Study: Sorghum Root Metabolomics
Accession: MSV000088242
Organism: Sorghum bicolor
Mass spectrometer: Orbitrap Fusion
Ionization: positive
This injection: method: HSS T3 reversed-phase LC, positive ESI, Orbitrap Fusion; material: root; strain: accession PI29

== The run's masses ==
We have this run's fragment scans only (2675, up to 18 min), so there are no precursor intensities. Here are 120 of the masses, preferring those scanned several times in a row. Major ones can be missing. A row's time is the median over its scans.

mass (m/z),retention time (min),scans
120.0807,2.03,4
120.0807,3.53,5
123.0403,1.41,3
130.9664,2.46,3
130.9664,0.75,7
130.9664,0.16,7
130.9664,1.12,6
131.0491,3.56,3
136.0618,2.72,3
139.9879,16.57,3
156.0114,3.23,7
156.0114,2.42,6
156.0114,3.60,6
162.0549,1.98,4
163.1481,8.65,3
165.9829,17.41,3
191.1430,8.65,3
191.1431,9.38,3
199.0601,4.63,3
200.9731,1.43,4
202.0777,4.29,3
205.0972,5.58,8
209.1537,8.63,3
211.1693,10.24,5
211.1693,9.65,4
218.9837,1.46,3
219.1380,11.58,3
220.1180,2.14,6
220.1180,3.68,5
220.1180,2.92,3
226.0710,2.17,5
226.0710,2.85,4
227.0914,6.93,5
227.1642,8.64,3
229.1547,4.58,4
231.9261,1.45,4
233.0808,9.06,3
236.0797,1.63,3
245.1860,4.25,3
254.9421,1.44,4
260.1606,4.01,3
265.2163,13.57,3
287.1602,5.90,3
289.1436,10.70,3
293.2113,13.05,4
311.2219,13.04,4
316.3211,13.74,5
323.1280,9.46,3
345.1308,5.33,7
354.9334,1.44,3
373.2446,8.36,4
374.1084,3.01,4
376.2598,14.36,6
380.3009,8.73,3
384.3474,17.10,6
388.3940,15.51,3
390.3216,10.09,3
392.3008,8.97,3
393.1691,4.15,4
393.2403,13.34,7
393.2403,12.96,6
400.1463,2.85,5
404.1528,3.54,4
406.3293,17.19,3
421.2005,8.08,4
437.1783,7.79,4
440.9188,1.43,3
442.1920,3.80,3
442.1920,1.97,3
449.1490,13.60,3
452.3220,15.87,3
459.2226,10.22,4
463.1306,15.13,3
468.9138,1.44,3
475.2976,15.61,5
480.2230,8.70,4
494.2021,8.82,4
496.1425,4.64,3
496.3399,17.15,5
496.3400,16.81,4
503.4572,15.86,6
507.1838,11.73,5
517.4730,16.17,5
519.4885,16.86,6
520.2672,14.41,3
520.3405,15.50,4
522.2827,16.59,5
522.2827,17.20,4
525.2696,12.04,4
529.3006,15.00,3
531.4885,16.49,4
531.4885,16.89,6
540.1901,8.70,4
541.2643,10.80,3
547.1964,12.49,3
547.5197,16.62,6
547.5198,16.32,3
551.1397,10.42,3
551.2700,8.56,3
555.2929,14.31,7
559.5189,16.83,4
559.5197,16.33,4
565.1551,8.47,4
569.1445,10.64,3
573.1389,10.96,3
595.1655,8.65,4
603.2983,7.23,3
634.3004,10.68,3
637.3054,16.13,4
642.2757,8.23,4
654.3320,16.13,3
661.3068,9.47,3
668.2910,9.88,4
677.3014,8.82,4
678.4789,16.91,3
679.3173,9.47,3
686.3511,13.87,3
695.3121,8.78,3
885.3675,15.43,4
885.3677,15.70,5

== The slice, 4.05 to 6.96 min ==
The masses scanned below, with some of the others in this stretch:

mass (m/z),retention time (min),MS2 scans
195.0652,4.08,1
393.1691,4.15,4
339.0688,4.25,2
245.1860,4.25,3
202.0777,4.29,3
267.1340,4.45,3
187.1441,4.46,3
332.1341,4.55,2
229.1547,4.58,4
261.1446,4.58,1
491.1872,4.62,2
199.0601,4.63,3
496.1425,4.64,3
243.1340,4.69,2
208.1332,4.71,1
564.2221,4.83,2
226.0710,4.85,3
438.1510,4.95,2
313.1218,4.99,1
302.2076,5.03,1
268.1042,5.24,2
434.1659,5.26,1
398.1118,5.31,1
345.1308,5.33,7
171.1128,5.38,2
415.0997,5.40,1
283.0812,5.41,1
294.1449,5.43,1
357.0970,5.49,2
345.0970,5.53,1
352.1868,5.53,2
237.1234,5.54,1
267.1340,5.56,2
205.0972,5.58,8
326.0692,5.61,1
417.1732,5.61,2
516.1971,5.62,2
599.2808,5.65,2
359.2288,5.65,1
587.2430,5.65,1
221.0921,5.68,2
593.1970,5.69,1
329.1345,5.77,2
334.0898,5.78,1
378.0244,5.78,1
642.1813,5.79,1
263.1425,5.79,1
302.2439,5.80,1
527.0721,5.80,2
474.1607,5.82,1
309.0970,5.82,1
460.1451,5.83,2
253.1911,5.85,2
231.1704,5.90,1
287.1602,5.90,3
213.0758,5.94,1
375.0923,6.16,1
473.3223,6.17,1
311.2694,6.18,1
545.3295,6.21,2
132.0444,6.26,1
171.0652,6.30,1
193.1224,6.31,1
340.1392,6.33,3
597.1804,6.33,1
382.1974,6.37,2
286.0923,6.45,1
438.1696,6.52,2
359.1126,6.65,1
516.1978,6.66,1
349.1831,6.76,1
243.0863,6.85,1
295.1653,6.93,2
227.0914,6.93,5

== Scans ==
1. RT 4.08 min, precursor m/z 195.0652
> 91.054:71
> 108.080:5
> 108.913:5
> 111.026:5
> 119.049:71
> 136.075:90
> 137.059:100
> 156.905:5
Composition C10H11O4+; not identified further.
Assigned peaks: 137.059: C8H9O2+ loss of C2H2O2; 119.049: C8H7O+ loss of C2H4O3; 91.054: C7H7+

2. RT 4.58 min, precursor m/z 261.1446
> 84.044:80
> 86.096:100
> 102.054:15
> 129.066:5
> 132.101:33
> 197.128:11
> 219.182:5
Likely formula C11H20N2O5 ([M+H]+, ion C11H21N2O5+).
Chance of each structure for C11H20N2O5 [M+H]+: Glu-Leu, CC(C)CC(NC(=O)C(N)CCC(=O)O)C(=O)O: 50%; glutamylisoleucine, CCC(C)C(NC(=O)C(N)CCC(=O)O)C(=O)O: 4%; other: 46%
Assigned peaks: 197.128: C10H17N2O2+ loss of CH2O2 + H2O; 132.101: C6H14NO2+; 129.066: C5H9N2O2+; 102.054: C4H8NO2+; 86.096: C5H12N+; 84.044: C4H6NO+

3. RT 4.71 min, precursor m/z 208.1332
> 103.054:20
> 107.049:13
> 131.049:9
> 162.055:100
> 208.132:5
Composition C12H18NO2+; not identified further. Much of the strong signal is not assigned to this ion.

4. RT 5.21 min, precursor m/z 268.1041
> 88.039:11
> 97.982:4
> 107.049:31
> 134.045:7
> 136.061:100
Likely formula C10H13N5O4 ([M+H]+, ion C10H14N5O4+).
Chance of each structure for C10H13N5O4 [M+H]+: 2-(hydroxymethyl)-5-(2-imino-1H-purin-9-yl)oxolane-3,4-diol, N=c1nc2c(c[nH]1)ncn2C1OC(CO)C(O)C1O: 7%; Adenosine, Nc1ncnc2c1ncn2C1OC(CO)C(O)C1O: 5%; other: 88%
Assigned peaks: 136.061: C5H6N5+; 134.045: C4H8NO4+; 107.049: C7H7O+; 88.039: C3H6NO2+

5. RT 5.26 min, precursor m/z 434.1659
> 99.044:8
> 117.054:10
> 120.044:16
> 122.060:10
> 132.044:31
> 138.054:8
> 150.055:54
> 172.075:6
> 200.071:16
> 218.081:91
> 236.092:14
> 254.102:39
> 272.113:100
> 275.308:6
Likely formula C18H27NO11 ([M+H]+, ion C18H28NO11+).
Chance of each structure for C18H27NO11 [M+H]+: O=C(O)c1ccccc1NCC(O)C(OC1OC(CO)C(O)C(O)C1O)C(O)CO (in silico): 11%; O=C(O)c1ccccc1NCC(O)C(O)C(O)COC1OC(CO)C(O)C(O)C1O (in silico): 6%; O=C(O)c1ccccc1NCC(O)C(O)C(CO)OC1OC(CO)C(O)C(O)C1O (in silico): 3%; other: 80%
Assigned peaks: 272.113: C12H18NO6+; 254.102: C12H16NO5+; 218.081: C12H12NO3+; 200.071: C12H10NO2+; 172.075: C11H10NO+; 150.055: C8H8NO2+; 138.054: C7H8NO2+; 132.044: C8H6NO+; 122.060: C7H8NO+; 120.044: C7H6NO+; 117.054: C5H9O3+; 99.044: C5H7O2+

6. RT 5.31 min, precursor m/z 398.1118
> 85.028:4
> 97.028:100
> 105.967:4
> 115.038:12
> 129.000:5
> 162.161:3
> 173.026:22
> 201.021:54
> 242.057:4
Ion formula probably C14H24NO10S+.
Assigned peaks: 201.021: C8H9O4S+; 173.026: C7H9O3S+; 129.000: C5H5O2S+; 115.038: C5H7O3+; 97.028: C5H5O2+; 85.028: C4H5O2+

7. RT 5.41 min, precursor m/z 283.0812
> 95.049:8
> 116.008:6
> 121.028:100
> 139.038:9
Composition C13H15O7+; not identified further.
Assigned peaks: 139.038: C7H7O3+; 121.028: C7H5O2+; 95.049: C6H7O+

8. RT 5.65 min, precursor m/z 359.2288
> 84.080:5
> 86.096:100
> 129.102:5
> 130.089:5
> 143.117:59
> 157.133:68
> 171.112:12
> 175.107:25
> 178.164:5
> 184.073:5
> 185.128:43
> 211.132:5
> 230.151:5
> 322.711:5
Likely formula C16H30N4O5 ([M+H]+, ion C16H31N4O5+).
Assigned peaks: 211.132: C12H19O3+; 185.128: C9H17N2O2+; 175.107: C7H15N2O3+; 171.112: C8H15N2O2+; 157.133: C8H17N2O+; 143.117: C7H15N2O+; 129.102: C6H13N2O+; 86.096: C5H12N+; 84.080: C5H10N+

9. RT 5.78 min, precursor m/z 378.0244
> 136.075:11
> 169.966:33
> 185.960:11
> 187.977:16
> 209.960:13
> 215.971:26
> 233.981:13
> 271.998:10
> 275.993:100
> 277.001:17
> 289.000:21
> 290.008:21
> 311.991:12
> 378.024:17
Mass differences fit C6H10O5 to 215.971. Fragments with one fitting formula: 136.075 C8H10NO+.

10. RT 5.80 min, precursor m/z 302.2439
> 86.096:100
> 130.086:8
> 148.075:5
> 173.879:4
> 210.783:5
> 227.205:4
Tentative formulas, best first: C15H32N3O3+, score 0.68. If right, neutral C15H31N3O3, [M+H]+. Assuming C15H32N3O3+: fragments: 148.075 C9H10NO+, 130.086 C6H12NO2+, 86.096 C5H12N+.

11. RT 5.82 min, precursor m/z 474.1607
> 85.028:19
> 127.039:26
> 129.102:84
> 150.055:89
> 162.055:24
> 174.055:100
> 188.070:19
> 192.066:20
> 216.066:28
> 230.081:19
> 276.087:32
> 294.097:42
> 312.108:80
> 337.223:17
Likely formula C20H27NO12 ([M+H]+, ion C20H28NO12+).
Assigned peaks: 230.081: C13H12NO3+; 216.066: C12H10NO3+; 192.066: C10H10NO3+; 188.070: C11H10NO2+; 174.055: C10H8NO2+; 162.055: C9H8NO2+; 150.055: C8H8NO2+; 127.039: C6H7O3+; 85.028: C4H5O2+

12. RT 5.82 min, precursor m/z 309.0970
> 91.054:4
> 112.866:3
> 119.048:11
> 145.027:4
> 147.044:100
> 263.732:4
Composition C15H17O7+; not identified further.
Assigned peaks: 147.044: C9H7O2+; 119.048: C8H7O+; 91.054: C7H7+

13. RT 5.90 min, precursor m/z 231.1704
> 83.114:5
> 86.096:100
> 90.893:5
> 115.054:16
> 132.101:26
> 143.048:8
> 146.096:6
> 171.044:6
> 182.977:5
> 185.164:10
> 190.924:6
Likely formula C11H22N2O3 ([M+H]+, ion C11H23N2O3+). Likely class: Carboxylic acids and derivatives.
Assigned peaks: 185.164: C10H21N2O+ loss of CH2O2; 146.096: C10H12N+; 132.101: C6H14NO2+ loss of C5H9NO; 115.054: C9H7+; 86.096: C5H12N+

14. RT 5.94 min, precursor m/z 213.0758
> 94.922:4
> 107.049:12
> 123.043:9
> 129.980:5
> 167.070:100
Likely formula C10H12O5 ([M+H]+, ion C10H13O5+).
Chance of each structure for C10H12O5 [M+H]+: COc1cc(CC(=O)O)cc(OC)c1O: 49%; other: 51%
Assigned peaks: 167.070: C9H11O3+ loss of CH2O2; 123.043: C7H7O2+ loss of C3H6O3; 107.049: C7H7O+

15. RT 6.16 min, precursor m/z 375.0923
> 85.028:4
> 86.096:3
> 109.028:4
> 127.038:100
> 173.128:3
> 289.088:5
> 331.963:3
Likely formula C15H18O11 ([M+H]+, ion C15H19O11+).
Chance of each structure for C15H18O11 [M+H]+: Cc1occc(=O)c1OC1OC(COC(=O)CC(=O)O)C(O)C(O)C1O (in silico): 20%; other: 80%
Assigned peaks: 127.038: C6H7O3+

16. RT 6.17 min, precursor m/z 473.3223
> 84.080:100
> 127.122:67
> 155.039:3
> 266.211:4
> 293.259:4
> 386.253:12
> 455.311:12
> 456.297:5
Level 4: C24H45N2O7+.
Assigned peaks: 455.311: C24H43N2O6+ loss of H2O; 386.253: C20H36NO6+ loss of C4H9NO; 266.211: C16H28NO2+; 127.122: C7H15N2+; 84.080: C5H10N+

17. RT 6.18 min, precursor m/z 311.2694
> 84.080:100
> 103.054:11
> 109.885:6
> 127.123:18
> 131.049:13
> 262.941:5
Composition C18H35N2O2+; not identified further.
Assigned peaks: 131.049: C9H7O+; 127.123: C7H15N2+; 103.054: C8H7+; 84.080: C5H10N+

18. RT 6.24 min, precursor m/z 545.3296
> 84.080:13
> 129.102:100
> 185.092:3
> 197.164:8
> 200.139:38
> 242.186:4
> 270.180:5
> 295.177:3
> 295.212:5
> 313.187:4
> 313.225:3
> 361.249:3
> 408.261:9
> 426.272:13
Likely formula C24H44N6O8 ([M+H]+, ion C24H45N6O8+).
Assigned peaks: 313.187: C14H25N4O4+; 295.212: C15H27N4O2+; 270.180: C13H24N3O3+; 200.139: C9H18N3O2+; 197.164: C11H21N2O+; 129.102: C6H13N2O+; 84.080: C5H10N+

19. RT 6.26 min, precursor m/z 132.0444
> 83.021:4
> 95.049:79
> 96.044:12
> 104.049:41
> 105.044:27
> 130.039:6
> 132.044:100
Likely formula C8H5NO ([M+H]+, ion C8H6NO+).

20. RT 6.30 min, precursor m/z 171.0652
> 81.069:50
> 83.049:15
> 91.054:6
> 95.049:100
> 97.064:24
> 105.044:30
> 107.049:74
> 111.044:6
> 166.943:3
Likely formula C8H10O4 ([M+H]+, ion C8H11O4+).
Chance of each structure for C8H10O4 [M+H]+: 1,6-dihydroxy-5-methylcyclohexa-2,4-dienecarboxylic acid, CC1=CC=CC(O)(C(=O)O)C1O: 7%; 5,6-dihydroxy-3a,4,5,6-tetrahydro-3H-2-benzofuran-1-one, O=C1OCC2CC(O)C(O)C=C12: 4%; 5-hydroxy-4,10-dioxatricyclo[5.2.1.02,6]decan-3-one, O=C1OC(O)C2C3CCC(O3)C12: 3%; other: 86%
Assigned peaks: 111.044: C6H7O2+ loss of C2H4O2; 107.049: C7H7O+ loss of CH2O2 + H2O; 97.064: C6H9O+ loss of C2H2O3; 95.049: C6H7O+ loss of C2H4O3; 91.054: C7H7+ loss of CH4O4; 83.049: C5H7O+ loss of C3H4O3; 81.069: C6H9+ loss of C2H2O4

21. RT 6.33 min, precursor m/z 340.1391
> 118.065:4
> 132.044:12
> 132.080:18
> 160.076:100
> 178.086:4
Composition C16H22NO7+; not identified further.
Assigned peaks: 160.076: C10H10NO+; 132.080: C9H10N+; 132.044: C8H6NO+; 118.065: C8H8N+

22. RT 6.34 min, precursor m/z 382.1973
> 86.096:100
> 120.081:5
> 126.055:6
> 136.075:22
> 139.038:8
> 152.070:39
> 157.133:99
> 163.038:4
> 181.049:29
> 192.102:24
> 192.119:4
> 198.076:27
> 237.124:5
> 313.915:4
Likely formula C18H27N3O6 ([M+H]+, ion C18H28N3O6+).
Assigned peaks: 198.076: C9H12NO4+; 192.102: C11H14NO2+; 181.049: C9H9O4+; 163.038: C9H7O3+; 157.133: C8H17N2O+; 152.070: C8H10NO2+; 139.038: C7H7O3+; 136.075: C8H10NO+; 126.055: C6H8NO2+; 120.081: C8H10N+; 86.096: C5H12N+

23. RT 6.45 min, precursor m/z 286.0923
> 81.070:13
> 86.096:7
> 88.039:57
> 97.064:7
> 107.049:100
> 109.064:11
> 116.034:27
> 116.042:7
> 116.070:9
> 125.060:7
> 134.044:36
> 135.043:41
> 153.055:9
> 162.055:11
Likely formula C12H15NO7 ([M+H]+, ion C12H16NO7+).
Assigned peaks: 162.055: C9H8NO2+; 153.055: C8H9O3+; 135.043: C8H7O2+; 134.044: C4H8NO4+; 125.060: C7H9O2+; 116.070: C5H10NO2+; 116.034: C4H6NO3+; 109.064: C7H9O+; 107.049: C7H7O+; 97.064: C6H9O+; 88.039: C3H6NO2+; 86.096: C5H12N+; 81.070: C6H9+

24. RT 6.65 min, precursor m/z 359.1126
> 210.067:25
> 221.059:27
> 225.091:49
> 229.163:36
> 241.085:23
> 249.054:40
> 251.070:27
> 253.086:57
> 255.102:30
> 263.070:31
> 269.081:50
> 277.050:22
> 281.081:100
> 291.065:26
Likely formula C19H18O7 ([M+H]+, ion C19H19O7+).
Assigned peaks: 291.065: C18H11O4+; 281.081: C17H13O4+ loss of C2H6O3; 269.081: C16H13O4+ loss of C3H6O3; 263.070: C17H11O3+; 255.102: C16H15O3+; 253.086: C16H13O3+; 251.070: C16H11O3+; 249.054: C16H9O3+; 241.085: C15H13O3+; 225.091: C15H13O2+; 221.059: C15H9O2+; 210.067: C14H10O2+•

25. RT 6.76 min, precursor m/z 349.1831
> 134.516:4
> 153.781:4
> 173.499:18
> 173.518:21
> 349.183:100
Ion formula probably C14H30NaO8+. This ion alone may not settle the call.

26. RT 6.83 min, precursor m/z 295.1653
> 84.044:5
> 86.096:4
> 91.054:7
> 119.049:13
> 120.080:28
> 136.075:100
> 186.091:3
Level 2: H-Tyr-Leu-OH | C15H22N2O4 | [M+H]+ | CC(C)CC(NC(=O)C(N)Cc1ccc(O)cc1)C(=O)O Regioisomers cannot be ruled out by MS2.
Assigned peaks: 136.075: C8H10NO+; 120.080: C8H10N+; 119.049: C8H7O+; 91.054: C7H7+; 86.096: C5H12N+; 84.044: C4H6NO+

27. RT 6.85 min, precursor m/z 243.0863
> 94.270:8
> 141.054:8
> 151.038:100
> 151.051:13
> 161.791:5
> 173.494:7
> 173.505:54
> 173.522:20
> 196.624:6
Likely formula C11H14O6 ([M+H]+, ion C11H15O6+).
Chance of each structure for C11H14O6 [M+H]+: Hydroxypropan-2', 3'-diol orsellinate, Cc1cc(O)cc(O)c1C(=O)OCC(O)CO: 37%; 2-(2,4-dihydroxy-6-methylbenzoyl)-glycerol, Cc1cc(O)cc(O)c1C(=O)OC(CO)CO: 4%; other: 59%
Assigned peaks: 151.038: C8H7O3+ loss of C3H8O3; 141.054: C7H9O3+

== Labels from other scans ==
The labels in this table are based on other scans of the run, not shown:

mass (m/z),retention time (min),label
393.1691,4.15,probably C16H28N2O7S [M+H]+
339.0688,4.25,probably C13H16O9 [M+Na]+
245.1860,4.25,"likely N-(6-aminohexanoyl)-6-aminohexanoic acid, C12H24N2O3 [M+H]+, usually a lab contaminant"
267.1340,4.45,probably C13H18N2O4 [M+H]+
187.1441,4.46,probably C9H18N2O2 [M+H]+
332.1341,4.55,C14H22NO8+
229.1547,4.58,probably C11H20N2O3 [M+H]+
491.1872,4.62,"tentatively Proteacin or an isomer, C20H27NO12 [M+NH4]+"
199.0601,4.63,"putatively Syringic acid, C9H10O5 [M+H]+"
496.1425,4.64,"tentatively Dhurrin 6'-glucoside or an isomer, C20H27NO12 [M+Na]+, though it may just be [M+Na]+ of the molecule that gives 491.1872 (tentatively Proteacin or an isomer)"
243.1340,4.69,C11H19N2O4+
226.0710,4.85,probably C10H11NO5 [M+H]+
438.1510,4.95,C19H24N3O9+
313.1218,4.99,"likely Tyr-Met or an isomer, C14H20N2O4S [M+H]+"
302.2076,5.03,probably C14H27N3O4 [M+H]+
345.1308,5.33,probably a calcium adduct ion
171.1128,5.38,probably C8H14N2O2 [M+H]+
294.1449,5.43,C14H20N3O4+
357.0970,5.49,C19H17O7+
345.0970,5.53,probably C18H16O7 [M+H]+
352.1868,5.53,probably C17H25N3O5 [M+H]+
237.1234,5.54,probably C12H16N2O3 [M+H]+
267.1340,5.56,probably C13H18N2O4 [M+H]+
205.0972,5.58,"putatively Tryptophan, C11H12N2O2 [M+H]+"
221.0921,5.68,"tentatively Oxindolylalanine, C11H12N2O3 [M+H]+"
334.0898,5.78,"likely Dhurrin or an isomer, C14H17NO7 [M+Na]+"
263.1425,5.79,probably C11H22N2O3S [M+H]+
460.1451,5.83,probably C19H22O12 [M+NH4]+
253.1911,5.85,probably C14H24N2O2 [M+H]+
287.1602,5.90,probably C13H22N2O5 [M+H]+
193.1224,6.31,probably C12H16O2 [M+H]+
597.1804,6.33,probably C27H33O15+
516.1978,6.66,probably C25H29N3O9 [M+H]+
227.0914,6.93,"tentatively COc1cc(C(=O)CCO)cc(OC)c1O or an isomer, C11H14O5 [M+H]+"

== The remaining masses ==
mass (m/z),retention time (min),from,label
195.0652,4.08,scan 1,C10H11O4+
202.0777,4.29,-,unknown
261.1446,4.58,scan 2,probably C11H20N2O5 [M+H]+
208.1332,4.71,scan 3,probably C12H18NO2+ (the spectrum may be mixed)
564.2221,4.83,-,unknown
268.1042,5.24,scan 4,probably C10H13N5O4 [M+H]+
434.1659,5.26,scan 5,probably C18H27NO11 [M+H]+
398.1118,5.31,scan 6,tentatively C14H24NO10S+
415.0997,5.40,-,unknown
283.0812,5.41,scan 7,C13H15O7+
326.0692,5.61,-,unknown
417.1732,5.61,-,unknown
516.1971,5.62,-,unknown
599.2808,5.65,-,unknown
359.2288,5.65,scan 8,probably C16H30N4O5 [M+H]+
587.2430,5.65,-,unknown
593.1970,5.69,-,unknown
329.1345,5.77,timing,probably [M+NH4]+ of the molecule that gives 334.0898 (likely Dhurrin or an isomer)
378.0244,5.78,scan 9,unknown
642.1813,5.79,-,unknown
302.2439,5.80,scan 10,unknown
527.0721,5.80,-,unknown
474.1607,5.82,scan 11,probably C20H27NO12 [M+H]+
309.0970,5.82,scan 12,C15H17O7+
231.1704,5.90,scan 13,probably C11H22N2O3 [M+H]+
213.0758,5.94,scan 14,probably C10H12O5 [M+H]+
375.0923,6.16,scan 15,probably C15H18O11 [M+H]+
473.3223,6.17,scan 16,C24H45N2O7+
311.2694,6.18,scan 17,C18H35N2O2+
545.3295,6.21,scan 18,probably C24H44N6O8 [M+H]+
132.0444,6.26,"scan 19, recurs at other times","probably C8H5NO [M+H]+ (perhaps background, or a peak's tail)"
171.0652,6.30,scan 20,probably C8H10O4 [M+H]+
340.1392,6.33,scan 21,C16H22NO7+
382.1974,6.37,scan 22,probably C18H27N3O6 [M+H]+
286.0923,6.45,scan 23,probably C12H15NO7 [M+H]+
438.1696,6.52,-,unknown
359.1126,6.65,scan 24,probably C19H18O7 [M+H]+
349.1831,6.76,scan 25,tentatively C14H30NaO8+
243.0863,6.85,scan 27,probably C11H14O6 [M+H]+
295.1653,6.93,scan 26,"putatively H-Tyr-Leu-OH or an isomer, C15H22N2O4 [M+H]+"

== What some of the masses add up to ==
- At 5.78 min, 2 masses probably come from one molecule, likely Dhurrin or an isomer (C14H17NO7): 334.0898 [M+Na]+ and 329.1345 [M+NH4]+.